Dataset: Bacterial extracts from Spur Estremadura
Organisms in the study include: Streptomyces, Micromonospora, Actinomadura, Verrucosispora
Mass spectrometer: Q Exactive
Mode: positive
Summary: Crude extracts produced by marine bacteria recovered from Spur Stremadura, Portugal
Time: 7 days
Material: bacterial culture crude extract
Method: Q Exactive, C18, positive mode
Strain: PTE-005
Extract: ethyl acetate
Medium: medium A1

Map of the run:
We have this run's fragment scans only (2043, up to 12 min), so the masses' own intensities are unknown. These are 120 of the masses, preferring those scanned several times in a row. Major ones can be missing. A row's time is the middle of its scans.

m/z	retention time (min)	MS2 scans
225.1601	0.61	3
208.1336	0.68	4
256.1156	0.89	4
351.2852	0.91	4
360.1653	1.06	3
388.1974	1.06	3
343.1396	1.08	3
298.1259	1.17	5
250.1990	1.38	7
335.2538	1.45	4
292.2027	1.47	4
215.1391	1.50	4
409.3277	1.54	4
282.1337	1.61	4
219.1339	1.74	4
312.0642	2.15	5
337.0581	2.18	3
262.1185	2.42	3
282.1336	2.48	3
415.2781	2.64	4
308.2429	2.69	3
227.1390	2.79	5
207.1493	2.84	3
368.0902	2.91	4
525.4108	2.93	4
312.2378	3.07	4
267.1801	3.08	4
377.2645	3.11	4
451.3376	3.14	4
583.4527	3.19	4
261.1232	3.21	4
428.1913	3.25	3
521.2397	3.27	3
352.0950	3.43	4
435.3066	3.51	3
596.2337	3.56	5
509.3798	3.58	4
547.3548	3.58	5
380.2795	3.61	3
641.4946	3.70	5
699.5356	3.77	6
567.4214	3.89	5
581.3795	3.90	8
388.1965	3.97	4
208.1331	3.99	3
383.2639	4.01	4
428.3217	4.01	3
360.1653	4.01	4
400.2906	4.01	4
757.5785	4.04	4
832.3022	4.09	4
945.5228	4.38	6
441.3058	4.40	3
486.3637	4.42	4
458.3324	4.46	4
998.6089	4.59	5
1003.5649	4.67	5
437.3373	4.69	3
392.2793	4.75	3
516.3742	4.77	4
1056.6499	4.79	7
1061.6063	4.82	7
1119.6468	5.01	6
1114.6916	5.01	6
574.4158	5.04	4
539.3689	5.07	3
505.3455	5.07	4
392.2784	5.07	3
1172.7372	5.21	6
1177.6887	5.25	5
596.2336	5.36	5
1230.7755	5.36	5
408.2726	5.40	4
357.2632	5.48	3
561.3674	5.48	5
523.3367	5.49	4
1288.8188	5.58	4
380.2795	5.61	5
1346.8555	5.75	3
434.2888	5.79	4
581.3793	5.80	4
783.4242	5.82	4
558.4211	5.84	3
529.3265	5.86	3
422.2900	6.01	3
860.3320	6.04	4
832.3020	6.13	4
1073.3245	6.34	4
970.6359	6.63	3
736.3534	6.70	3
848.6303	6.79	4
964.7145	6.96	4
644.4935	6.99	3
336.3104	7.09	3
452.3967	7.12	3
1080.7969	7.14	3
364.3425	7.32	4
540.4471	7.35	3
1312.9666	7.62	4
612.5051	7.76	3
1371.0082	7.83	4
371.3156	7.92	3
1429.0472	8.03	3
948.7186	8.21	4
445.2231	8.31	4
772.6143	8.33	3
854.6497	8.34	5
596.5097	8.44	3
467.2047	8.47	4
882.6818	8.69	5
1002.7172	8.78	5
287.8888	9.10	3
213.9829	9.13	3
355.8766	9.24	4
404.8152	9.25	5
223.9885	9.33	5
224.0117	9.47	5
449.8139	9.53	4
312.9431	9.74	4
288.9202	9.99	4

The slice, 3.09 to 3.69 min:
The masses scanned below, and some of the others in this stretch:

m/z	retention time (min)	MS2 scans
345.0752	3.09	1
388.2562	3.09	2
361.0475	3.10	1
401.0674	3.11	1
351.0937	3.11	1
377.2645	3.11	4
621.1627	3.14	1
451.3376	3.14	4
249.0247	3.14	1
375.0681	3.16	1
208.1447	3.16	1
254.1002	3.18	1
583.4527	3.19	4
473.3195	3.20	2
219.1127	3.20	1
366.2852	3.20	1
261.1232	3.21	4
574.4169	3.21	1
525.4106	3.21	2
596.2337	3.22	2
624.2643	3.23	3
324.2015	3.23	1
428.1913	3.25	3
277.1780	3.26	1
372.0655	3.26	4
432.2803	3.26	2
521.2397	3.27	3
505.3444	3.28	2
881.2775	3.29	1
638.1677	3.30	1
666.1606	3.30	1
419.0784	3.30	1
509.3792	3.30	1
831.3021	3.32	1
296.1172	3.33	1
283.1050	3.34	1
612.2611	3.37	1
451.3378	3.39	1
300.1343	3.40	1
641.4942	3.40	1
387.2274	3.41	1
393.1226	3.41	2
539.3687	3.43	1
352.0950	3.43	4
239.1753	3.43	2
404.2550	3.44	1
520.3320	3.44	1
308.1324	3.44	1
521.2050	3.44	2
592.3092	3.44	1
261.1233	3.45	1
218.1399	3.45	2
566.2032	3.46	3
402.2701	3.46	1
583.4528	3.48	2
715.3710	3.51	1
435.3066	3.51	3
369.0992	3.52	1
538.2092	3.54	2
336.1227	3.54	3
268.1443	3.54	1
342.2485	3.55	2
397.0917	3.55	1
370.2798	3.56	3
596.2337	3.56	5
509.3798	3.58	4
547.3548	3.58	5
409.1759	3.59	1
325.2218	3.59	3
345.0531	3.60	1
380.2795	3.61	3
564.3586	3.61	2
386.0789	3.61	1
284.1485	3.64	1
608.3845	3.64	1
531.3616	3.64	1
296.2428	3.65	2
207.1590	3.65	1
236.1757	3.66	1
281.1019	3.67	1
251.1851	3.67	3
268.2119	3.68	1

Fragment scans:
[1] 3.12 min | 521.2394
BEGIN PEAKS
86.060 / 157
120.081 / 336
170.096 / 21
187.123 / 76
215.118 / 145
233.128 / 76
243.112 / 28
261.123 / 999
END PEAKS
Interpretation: Ion formula C28H33N4O6+; adduct and structure open. (p = 1.00). Likely class: Carboxylic acids and derivatives.
Peaks:
m/z 86.060 C4H8NO+
m/z 120.081 C8H10N+
m/z 187.123 C12H15N2+
m/z 215.118 C13H15N2O+
m/z 233.128 C13H17N2O2+
m/z 261.123 C14H17N2O3+

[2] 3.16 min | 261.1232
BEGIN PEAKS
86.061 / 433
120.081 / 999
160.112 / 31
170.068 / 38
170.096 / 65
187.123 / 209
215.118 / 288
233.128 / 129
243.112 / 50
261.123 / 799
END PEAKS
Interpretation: Formula C14H16N2O3, ion [M+H]+. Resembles cyclo(-L-Phe-D-6-Hyp) (c1cccc(CC2NC(=O)C3(O)CCCN3C2=O)c1) but not peak for peak; possibly an isomer. (Organic acids and derivatives > Carboxylic acids and derivatives).
Peaks:
m/z 86.061 C4H8NO+
m/z 120.081 C8H10N+
m/z 160.112 C11H14N+
m/z 170.096 C12H12N+ (C2H5NO3 lost)
m/z 187.123 C12H15N2+ (C2H2O3 lost)
m/z 215.118 C13H15N2O+ (CH2O2 lost)
m/z 261.123 precursor

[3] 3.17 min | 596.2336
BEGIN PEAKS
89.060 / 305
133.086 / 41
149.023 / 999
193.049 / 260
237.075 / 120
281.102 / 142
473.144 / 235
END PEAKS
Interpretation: Ion C28H38NO13+, likely [M+NH4]+ of C28H34O13; structure open. (p = 0.99).
Structure candidates for C28H34O13 [M+NH4]+, most likely first:
O=C(OCCOCCO)c1ccccc1C(=O)OCCOCCOC(=O)c1ccccc1C(=O)OCCOCCO 16%
none of these 84%
Peaks:
m/z 89.060 C4H9O2+
m/z 133.086 C6H13O3+
m/z 149.023 C8H5O3+
m/z 193.049 C10H9O4+
m/z 237.075 C12H13O5+
m/z 281.102 C14H17O6+

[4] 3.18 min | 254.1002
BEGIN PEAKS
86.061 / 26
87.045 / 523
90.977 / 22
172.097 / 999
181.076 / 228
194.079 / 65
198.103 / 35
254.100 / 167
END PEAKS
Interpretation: [M+Na]+ of C10H17NO5; best candidate, uncertain: 2-[acetyl(2-acetyloxyethyl)amino]ethyl acetate, CC(=O)OCCN(CCOC(C)=O)C(C)=O. (p = 0.68). Likely class: Carboxylic acids and derivatives.
Structure candidates for C10H17NO5 [M+Na]+, most likely first:
2-[acetyl(2-acetyloxyethyl)amino]ethyl acetate, CC(=O)OCCN(CCOC(C)=O)C(C)=O 68%
none of these 32%
Peaks:
m/z 87.045 C4H7O2+
m/z 172.097 C8H14NO3+ (C2H3NaO2 lost)
m/z 194.079 C8H13NNaO3+ (C2H4O2 lost)
m/z 254.100 precursor

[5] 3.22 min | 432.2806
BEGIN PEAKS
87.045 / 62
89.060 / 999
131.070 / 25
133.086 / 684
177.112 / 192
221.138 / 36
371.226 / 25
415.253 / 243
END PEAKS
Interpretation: [M+NH4]+ of C18H38O10, probably Nonaethylene glycol, OCCOCCOCCOCCOCCOCCOCCOCCOCCO. (p = 0.88). Likely class: Organooxygen compounds.
Structure candidates for C18H38O10 [M+NH4]+, most likely first:
Nonaethylene glycol, OCCOCCOCCOCCOCCOCCOCCOCCOCCO 88%
none of these 12%
Peaks:
m/z 87.045 C4H7O2+
m/z 89.060 C4H9O2+
m/z 133.086 C6H13O3+
m/z 177.112 C8H17O4+
m/z 415.253 C18H39O10+ (NH3 lost)

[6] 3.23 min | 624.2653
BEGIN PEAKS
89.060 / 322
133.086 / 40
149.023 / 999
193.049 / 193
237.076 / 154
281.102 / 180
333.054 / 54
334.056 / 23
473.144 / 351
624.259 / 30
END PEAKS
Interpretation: Ion C30H42NO13+, likely [M+NH4]+ of C30H38O13; structure open. (p = 0.85).
Peaks:
m/z 89.060 C4H9O2+
m/z 149.023 C8H5O3+
m/z 193.049 C10H9O4+
m/z 237.076 C12H13O5+
m/z 281.102 C14H17O6+
m/z 624.259 precursor

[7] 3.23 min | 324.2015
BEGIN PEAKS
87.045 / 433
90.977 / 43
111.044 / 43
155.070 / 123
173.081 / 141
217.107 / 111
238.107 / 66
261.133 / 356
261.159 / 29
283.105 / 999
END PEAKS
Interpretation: Best ion formula, uncertain: C14H30NO7+.

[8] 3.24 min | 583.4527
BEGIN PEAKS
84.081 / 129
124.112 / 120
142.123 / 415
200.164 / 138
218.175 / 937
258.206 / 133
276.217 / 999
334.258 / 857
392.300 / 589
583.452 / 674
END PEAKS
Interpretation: Low-mass fragments fit 142.123 C8H16NO+, 124.112 C8H14N+, 84.081 C5H10N+. Formula: undetermined. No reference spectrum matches.

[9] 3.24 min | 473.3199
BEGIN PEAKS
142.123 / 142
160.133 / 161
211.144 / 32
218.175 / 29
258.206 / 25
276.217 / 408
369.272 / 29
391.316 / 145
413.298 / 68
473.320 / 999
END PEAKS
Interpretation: Neutral losses: C2H4O2 to 413.298. Low-mass fragments fit 160.133 C8H18NO2+, 142.123 C8H16NO+. Formula: undetermined. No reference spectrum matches.

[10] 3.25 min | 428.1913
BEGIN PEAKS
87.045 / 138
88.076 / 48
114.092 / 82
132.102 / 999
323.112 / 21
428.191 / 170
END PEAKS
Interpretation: Best ion formula, uncertain: C20H30NO9+. (p = 0.50).
Peaks:
m/z 87.045 C4H7O2+
m/z 88.076 C4H10NO+
m/z 114.092 C6H12NO+
m/z 132.102 C6H14NO2+
m/z 428.191 precursor

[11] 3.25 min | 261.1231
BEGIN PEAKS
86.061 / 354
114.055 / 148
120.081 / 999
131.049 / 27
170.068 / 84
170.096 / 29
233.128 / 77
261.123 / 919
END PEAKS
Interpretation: C14H16N2O3, [M+H]+: cyclo(Phe-4-Hyp) or an isomer (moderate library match). O=C1NC(Cc2ccccc2)C(=O)N2CC(O)CC12 Could also be cyclo(-L-Phe-D-6-Hyp) (O=C1C(Cc2ccccc2)NC(=O)C2(O)CCCN12). (Carboxylic acids and derivatives).
Peaks:
m/z 114.055 C5H8NO2+
m/z 120.081 C8H10N+
m/z 131.049 C9H7O+
m/z 233.128 C13H17N2O2+ (CO lost)
m/z 261.123 precursor

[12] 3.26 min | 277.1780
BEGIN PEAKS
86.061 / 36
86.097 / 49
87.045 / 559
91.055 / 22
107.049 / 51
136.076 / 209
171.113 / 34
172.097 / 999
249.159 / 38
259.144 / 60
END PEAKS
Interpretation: Low-mass fragments fit 87.045 C4H7O2+. Formula: undetermined. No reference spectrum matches.

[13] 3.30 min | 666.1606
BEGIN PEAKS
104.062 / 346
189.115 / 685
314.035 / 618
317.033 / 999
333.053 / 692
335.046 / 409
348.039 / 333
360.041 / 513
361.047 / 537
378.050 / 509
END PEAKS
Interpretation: Formula: undetermined. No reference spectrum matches.

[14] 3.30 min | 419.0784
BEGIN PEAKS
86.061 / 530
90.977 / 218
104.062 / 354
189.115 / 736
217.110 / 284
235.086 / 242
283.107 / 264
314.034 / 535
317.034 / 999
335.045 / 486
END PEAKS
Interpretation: Low-mass fragments fit 86.061 C4H8NO+. Ranked ion formulas (unconfirmed): C14H20N4O7PS+ 0.31. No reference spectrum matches.

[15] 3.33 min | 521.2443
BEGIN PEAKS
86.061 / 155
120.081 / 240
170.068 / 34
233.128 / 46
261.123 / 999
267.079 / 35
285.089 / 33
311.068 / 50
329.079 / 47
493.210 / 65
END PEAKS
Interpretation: Appears at about the same time as scan 2, and the two masses fit one molecule, C14H16N2O3, as [M+H]+ there and [2M+H]+ here. Going by this scan only: The ion at 261.123 would be the monomer if this is a proton-bound dimer. Low-mass fragments fit 120.081 C8H10N+, 86.061 C4H8NO+. Commonly read as 120.081 (phenylalanine immonium), though other structures fit. Formula: undetermined. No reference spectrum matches.

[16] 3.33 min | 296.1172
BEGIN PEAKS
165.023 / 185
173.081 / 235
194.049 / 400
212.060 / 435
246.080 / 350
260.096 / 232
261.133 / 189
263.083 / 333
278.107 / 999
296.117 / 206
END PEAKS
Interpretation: Best ion formula, uncertain: C12H18N5O2S+. (p = 0.81).
Peaks:
m/z 165.023 C6H5N4S+
m/z 194.049 C7H8N5S+
m/z 212.060 C7H10N5OS+ (C5H8O lost)
m/z 246.080 C11H12N5S+
m/z 260.096 C12H14N5S+ (2 H2O lost)
m/z 263.083 C11H13N5OS+•
m/z 278.107 C12H16N5OS+ (H2O lost)
m/z 296.117 precursor

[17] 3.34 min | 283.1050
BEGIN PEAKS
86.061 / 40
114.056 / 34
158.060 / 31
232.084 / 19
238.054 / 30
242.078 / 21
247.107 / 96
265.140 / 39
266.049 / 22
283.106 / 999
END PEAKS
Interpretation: Best ion formula, uncertain: C14H16N2NaO3+. This ion alone may not settle the call. (p = 0.61).
Peaks:
m/z 86.061 C4H8NO+
m/z 114.056 C5H8NO2+
m/z 158.060 C10H8NO+
m/z 232.084 C12H12N2O3+•
m/z 247.107 C13H15N2O3+ (CHNa lost)
m/z 283.106 precursor

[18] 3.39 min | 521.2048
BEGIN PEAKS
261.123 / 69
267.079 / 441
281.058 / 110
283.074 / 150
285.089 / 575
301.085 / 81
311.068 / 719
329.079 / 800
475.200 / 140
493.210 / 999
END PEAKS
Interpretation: Neutral losses: CO to 493.210, CH2O2 to 475.200. Formula: undetermined. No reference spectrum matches.

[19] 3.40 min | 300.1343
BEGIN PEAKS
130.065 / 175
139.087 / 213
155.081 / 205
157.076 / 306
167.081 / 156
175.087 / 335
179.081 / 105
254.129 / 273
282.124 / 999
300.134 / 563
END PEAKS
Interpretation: Tentatively O=C1C2CC3(O)c4ccccc4NC3N2C(=O)C2CCCN12 or a related isomer (C16H17N3O3, [M+H]+). (p = 0.52). Likely class: Indoles and derivatives.
Peaks:
m/z 130.065 C9H8N+
m/z 139.087 C7H11N2O+
m/z 155.081 C7H11N2O2+
m/z 157.076 C10H9N2+
m/z 167.081 C8H11N2O2+
m/z 175.087 C10H11N2O+
m/z 179.081 C9H11N2O2+
m/z 254.129 C15H16N3O+ (CH2O2 lost)
m/z 282.124 C16H16N3O2+ (H2O lost)
m/z 300.134 precursor

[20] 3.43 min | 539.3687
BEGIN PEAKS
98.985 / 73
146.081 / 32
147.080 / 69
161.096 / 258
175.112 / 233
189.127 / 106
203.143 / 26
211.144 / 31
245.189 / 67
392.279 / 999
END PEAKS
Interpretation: Ranked ion formulas (unconfirmed): C29H51N2O7+ 0.68. Under C29H51N2O7+: fragment formulas: 392.279 C23H38NO4+, 245.189 C17H25O+, 189.127 C13H17O+, 175.112 C12H15O+, 161.096 C11H13O+, 147.080 C10H11O+. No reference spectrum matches.

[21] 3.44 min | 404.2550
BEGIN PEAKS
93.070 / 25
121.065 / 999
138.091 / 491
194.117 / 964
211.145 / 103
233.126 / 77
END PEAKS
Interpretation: Low-mass fragments fit 138.091 C8H12NO+, 121.065 C8H9O+. Ranked ion formulas (unconfirmed): C20H39NO5P+ 0.17; C22H34N3O4+ 0.15. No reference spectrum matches.

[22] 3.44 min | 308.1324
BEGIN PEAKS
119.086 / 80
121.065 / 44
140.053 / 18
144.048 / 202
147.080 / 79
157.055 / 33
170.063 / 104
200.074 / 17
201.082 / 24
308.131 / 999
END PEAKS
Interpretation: Low-mass fragments fit 121.065 C8H9O+, 119.086 C9H11+. Ranked ion formulas (unconfirmed): C16H22NO3S+ 0.42. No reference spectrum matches.

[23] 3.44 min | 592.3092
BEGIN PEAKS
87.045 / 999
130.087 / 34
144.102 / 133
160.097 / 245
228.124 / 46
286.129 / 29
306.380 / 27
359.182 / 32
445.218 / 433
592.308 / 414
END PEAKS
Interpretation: Low-mass fragments fit 160.097 C7H14NO3+, 144.102 C7H14NO2+, 87.045 C4H7O2+. Formula: undetermined. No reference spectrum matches.

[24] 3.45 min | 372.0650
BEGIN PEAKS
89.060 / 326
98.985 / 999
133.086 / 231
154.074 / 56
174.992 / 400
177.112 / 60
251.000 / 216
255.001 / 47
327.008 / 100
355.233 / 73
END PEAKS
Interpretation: Low-mass fragments fit 133.086 C6H13O3+, 89.060 C4H9O2+. Commonly read as 133.086 (polyethylene glycol unit), 89.060 (polyethylene glycol unit), though other structures fit. Formula: undetermined. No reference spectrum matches.

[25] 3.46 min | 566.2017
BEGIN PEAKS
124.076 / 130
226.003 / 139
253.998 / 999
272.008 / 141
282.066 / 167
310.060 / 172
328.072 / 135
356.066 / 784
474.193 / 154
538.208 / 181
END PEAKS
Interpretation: Neutral losses: CO to 538.208. Low-mass fragments fit 124.076 C7H10NO+. Formula: undetermined. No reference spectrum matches.

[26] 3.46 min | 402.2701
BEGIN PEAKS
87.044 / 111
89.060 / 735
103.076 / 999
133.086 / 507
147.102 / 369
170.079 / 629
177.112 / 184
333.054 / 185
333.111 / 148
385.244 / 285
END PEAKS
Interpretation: [M+NH4]+ of C17H36O9, probably COCCOCCOCCOCCOCCOCCOCCOCCO. (p = 0.73). Likely class: Organooxygen compounds.
Structure candidates for C17H36O9 [M+NH4]+, most likely first:
COCCOCCOCCOCCOCCOCCOCCOCCO 73%
none of these 27%
Peaks:
m/z 87.044 C4H7O2+
m/z 89.060 C4H9O2+
m/z 103.076 C5H11O2+
m/z 133.086 C6H13O3+
m/z 147.102 C7H15O3+
m/z 177.112 C8H17O4+
m/z 385.244 C17H37O9+ (NH3 lost)

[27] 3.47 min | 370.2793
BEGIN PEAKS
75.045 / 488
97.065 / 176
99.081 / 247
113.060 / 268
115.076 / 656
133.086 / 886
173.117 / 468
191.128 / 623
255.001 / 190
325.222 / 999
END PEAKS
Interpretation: Ion C17H40NO7+, likely [M+NH4]+ of C17H36O7; structure open. (p = 0.78).
Peaks:
m/z 75.045 C3H7O2+
m/z 97.065 C6H9O+
m/z 99.081 C6H11O+
m/z 113.060 C6H9O2+
m/z 115.076 C6H11O2+
m/z 133.086 C6H13O3+
m/z 173.117 C9H17O3+
m/z 191.128 C9H19O4+
m/z 325.222 C15H33O7+ (C2H7N lost)

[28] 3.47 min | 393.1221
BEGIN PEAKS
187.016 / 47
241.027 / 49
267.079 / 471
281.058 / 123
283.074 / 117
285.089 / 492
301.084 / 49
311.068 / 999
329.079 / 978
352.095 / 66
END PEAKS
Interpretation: Reads as iron adduct ion (FeC18H27NO5+). (p = 0.68)

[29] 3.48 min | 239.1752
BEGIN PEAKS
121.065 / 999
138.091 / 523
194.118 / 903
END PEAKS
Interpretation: Ion C13H23N2O2+, likely [M+NH4]+ of C13H19NO2; structure open. (p = 0.87). Likely class: Phenols.
Structure candidates for C13H19NO2 [M+NH4]+, most likely first:
CCC(C)C(=O)NCCc1ccc(O)cc1 13%
C5:0 Tyramine, CCCCC(=O)NCCc1ccc(O)cc1 8%
N-[2-(4-hydroxyphenyl)ethyl]-3-methylbutanamide, CC(C)CC(=O)NCCc1ccc(O)cc1 6%
none of these 73%
Peaks:
m/z 121.065 C8H9O+
m/z 138.091 C8H12NO+
m/z 194.118 C11H16NO2+ (C2H7N lost)

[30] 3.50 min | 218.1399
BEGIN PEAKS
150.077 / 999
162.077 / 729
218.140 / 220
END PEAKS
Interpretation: [M+H]+ of C11H15N5; best candidate, uncertain: 9-methyl-N-(3-methylbut-2-enyl)purin-6-amine, CC(C)=CCNc1ncnc2c1ncn2C. (p = 0.51).
Structure candidates for C11H15N5 [M+H]+, most likely first:
9-methyl-N-(3-methylbut-2-enyl)purin-6-amine, CC(C)=CCNc1ncnc2c1ncn2C 51%
CC(C)=CCNc1ncnc2c1cnn2C 7%
7-methyl-N-(3-methylbut-2-enyl)purin-6-amine, CC(C)=CCNc1ncnc2ncn(C)c12 7%
none of these 35%
Peaks:
m/z 150.077 C6H8N5+ (C5H8 lost)
m/z 162.077 C7H8N5+ (C4H8 lost)
m/z 218.140 precursor

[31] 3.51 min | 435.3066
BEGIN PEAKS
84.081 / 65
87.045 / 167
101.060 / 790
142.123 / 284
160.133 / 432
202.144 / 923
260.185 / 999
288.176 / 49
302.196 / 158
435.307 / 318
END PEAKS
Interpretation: Ranked ion formulas (unconfirmed): C21H43N2O7+ 0.79. Under C21H43N2O7+: assigned product ions: 302.196 C15H28NO5+, 260.185 C13H26NO4+, 202.144 C10H20NO3+, 160.133 C8H18NO2+, 142.123 C8H16NO+, 101.060 C5H9O2+, 87.045 C4H7O2+, 84.081 C5H10N+. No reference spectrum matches.

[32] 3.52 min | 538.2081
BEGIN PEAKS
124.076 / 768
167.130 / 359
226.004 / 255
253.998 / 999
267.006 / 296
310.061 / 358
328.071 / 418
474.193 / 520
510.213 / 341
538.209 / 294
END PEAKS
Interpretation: Neutral losses: CO to 510.213, CH2O2 + H2O to 474.193. Low-mass fragments fit 124.076 C7H10NO+. Formula: undetermined. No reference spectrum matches.

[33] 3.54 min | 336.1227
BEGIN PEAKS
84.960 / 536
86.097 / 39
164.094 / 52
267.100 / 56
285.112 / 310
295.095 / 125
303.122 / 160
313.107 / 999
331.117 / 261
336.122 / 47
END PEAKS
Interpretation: Reads as calcium adduct ion (CaC14H22N3O4+). (p = 0.66)

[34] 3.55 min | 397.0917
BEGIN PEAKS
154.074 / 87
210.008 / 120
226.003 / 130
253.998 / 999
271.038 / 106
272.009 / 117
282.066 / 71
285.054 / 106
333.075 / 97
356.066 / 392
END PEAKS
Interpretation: Reads as iron adduct ion (FeC17H25O7+). (p = 0.53)

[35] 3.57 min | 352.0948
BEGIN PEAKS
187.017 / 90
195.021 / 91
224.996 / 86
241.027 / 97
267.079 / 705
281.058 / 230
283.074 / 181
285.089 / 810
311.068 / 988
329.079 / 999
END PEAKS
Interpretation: Reads as iron adduct ion (FeC14H22N3O4+). (p = 0.89)

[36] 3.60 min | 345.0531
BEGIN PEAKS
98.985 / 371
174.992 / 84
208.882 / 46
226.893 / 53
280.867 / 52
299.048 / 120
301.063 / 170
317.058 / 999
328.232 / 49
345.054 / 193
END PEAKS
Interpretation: Neutral losses: CO to 317.058, CO2 to 301.063, CH2O2 to 299.048. Formula: undetermined. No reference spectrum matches.

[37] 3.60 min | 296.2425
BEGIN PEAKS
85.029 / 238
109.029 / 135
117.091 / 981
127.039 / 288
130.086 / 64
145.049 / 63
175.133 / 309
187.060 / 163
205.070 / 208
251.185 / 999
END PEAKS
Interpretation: [M+NH4]+ of C14H30O5; best candidate, uncertain: CCOCC(C)OCC(C)OCC(C)OCC(C)O. (p = 0.59). Likely class: Organooxygen compounds.
Structure candidates for C14H30O5 [M+NH4]+, most likely first:
CCOCC(C)OCC(C)OCC(C)OCC(C)O 59%
2-[2-[2-(2-ethoxypropoxy)propoxy]propoxy]propan-1-ol, CCOC(C)COC(C)COC(C)COC(C)CO 6%
none of these 35%
Peaks:
m/z 85.029 C4H5O2+
m/z 117.091 C6H13O2+
m/z 251.185 C12H27O5+ (C2H7N lost)

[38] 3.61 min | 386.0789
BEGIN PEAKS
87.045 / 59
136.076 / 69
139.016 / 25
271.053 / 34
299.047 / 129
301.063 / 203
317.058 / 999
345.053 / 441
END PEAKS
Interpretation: Low-mass fragments fit 136.076 C8H10NO+, 87.045 C4H7O2+. Ranked ion formulas (unconfirmed): C20H17ClNO5+ 0.30. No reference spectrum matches.

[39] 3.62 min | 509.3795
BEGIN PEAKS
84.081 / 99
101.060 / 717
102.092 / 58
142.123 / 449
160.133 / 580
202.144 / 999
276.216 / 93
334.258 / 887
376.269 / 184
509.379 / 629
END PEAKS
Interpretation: Low-mass fragments fit 160.133 C8H18NO2+, 142.123 C8H16NO+, 102.092 C5H12NO+, 101.060 C5H9O2+, 84.081 C5H10N+. Ranked ion formulas (unconfirmed): C25H53N2O8+ 0.34. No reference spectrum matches.

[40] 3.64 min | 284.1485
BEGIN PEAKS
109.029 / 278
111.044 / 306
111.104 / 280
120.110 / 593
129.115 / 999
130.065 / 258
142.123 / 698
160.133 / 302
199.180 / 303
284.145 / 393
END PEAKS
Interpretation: Low-mass fragments fit 142.123 C8H16NO+, 130.065 C9H8N+, 111.044 C6H7O2+, 109.029 C6H5O2+. Commonly read as 130.065 (indole methylene), though other structures fit. Formula: undetermined. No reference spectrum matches.

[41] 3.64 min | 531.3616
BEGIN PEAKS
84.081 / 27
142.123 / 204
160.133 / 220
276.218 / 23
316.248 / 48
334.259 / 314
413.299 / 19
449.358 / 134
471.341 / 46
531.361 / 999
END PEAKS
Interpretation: Neutral losses: C2H4O2 to 471.341. Low-mass fragments fit 160.133 C8H18NO2+, 142.123 C8H16NO+, 84.081 C5H10N+. Formula: undetermined. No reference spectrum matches.

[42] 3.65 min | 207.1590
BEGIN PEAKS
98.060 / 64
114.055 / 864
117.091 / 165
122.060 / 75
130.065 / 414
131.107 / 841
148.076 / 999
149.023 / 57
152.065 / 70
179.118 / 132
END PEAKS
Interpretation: Best ion formula, uncertain: C10H23O4+. Some main peaks are unassigned, so the spectrum may be mixed.

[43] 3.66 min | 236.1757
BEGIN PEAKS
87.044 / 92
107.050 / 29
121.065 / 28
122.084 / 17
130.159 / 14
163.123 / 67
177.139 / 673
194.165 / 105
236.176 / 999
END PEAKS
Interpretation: Best ion formula, uncertain: C13H22N3O+. (p = 0.64).
Peaks:
m/z 107.050 C7H7O+
m/z 121.065 C8H9O+
m/z 163.123 C10H15N2+ (C3H7NO lost)
m/z 177.139 C11H17N2+ (C2H5NO lost)
m/z 194.165 C11H20N3+ (C2H2O lost)
m/z 236.176 precursor

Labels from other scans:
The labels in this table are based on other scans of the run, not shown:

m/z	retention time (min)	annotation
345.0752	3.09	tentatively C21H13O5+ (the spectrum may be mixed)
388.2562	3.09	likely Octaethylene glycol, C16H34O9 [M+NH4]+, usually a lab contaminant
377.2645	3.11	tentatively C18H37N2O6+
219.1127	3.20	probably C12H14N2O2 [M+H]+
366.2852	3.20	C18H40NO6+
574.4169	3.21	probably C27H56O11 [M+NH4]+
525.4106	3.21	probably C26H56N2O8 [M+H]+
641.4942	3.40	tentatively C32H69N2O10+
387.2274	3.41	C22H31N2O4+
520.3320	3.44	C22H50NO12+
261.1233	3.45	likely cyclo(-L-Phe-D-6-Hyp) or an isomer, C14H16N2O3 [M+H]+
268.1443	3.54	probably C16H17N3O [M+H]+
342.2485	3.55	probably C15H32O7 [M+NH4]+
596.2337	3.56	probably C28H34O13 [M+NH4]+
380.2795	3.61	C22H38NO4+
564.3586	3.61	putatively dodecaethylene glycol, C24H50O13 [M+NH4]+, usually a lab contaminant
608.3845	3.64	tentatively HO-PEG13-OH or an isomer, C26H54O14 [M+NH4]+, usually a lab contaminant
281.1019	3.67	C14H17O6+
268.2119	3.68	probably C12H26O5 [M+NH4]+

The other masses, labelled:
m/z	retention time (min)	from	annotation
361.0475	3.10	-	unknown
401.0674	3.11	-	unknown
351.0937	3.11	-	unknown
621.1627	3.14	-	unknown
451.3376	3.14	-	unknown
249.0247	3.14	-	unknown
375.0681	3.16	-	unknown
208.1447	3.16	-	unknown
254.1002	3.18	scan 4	tentatively 2-[acetyl(2-acetyloxyethyl)amino]ethyl acetate, C10H17NO5 [M+Na]+, usually a lab contaminant
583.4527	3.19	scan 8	unknown
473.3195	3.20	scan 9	unknown
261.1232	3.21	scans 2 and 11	tentatively cyclo(-L-Phe-D-6-Hyp) or an isomer, C14H16N2O3 [M+H]+
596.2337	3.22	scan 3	probably C28H34O13 [M+NH4]+
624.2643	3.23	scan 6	probably C30H38O13 [M+NH4]+
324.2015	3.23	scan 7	tentatively C14H30NO7+
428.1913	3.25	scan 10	tentatively C20H30NO9+
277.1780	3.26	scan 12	unknown
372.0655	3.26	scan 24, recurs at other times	unknown (perhaps background, or a peak's tail)
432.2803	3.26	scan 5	likely Nonaethylene glycol, C18H38O10 [M+NH4]+, usually a lab contaminant
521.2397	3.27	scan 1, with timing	probably [2M+H]+ of the molecule that gives 261.1232 (tentatively cyclo(-L-Phe-D-6-Hyp) or an isomer)
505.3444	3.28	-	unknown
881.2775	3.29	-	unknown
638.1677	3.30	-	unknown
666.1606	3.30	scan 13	unknown
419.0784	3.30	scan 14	unknown
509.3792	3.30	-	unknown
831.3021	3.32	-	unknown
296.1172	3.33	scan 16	tentatively C12H18N5O2S+
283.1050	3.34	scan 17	tentatively C14H16N2NaO3+
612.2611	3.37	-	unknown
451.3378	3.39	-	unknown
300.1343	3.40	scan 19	tentatively O=C1C2CC3(O)c4ccccc4NC3N2C(=O)C2CCCN12 or an isomer, C16H17N3O3 [M+H]+
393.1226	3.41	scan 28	probably an iron adduct ion
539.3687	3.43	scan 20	unknown
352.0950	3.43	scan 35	probably an iron adduct ion
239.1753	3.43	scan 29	probably C13H19NO2 [M+NH4]+
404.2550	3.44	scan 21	unknown
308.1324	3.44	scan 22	unknown
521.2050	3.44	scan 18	unknown
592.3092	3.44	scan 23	unknown
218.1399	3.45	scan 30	tentatively 9-methyl-N-(3-methylbut-2-enyl)purin-6-amine, C11H15N5 [M+H]+
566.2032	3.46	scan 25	unknown
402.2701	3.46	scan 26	likely COCCOCCOCCOCCOCCOCCOCCOCCO, C17H36O9 [M+NH4]+, usually a lab contaminant
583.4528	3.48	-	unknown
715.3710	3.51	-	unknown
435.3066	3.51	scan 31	unknown
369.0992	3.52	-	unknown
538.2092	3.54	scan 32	unknown
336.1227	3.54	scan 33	probably a calcium adduct ion
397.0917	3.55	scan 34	probably an iron adduct ion
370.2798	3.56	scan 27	probably C17H36O7 [M+NH4]+
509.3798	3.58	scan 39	unknown
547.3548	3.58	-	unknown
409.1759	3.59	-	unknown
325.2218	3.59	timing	probably [M+H]+ of the molecule that gives 342.2485 (C15H32O7)
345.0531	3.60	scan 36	unknown
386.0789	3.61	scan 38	unknown
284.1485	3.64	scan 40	unknown
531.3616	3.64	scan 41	unknown
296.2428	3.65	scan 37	tentatively CCOCC(C)OCC(C)OCC(C)OCC(C)O, C14H30O5 [M+NH4]+, usually a lab contaminant
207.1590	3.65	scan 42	tentatively C10H23O4+ (the spectrum may be mixed)
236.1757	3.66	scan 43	tentatively C13H22N3O+
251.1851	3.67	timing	probably [M+H]+ of the molecule that gives 268.2119 (C12H26O5)

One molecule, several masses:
- At 3.21 min, 2 masses probably come from one molecule, tentatively cyclo(-L-Phe-D-6-Hyp) or an isomer (C14H16N2O3): 261.1232 [M+H]+ and 521.2397 [2M+H]+.
- At 3.55 min, 2 masses probably come from one molecule, C15H32O7: 342.2485 [M+NH4]+ and 325.2218 [M+H]+.
- At 3.68 min, 2 masses probably come from one molecule, C12H26O5: 268.2119 [M+NH4]+ and 251.1851 [M+H]+.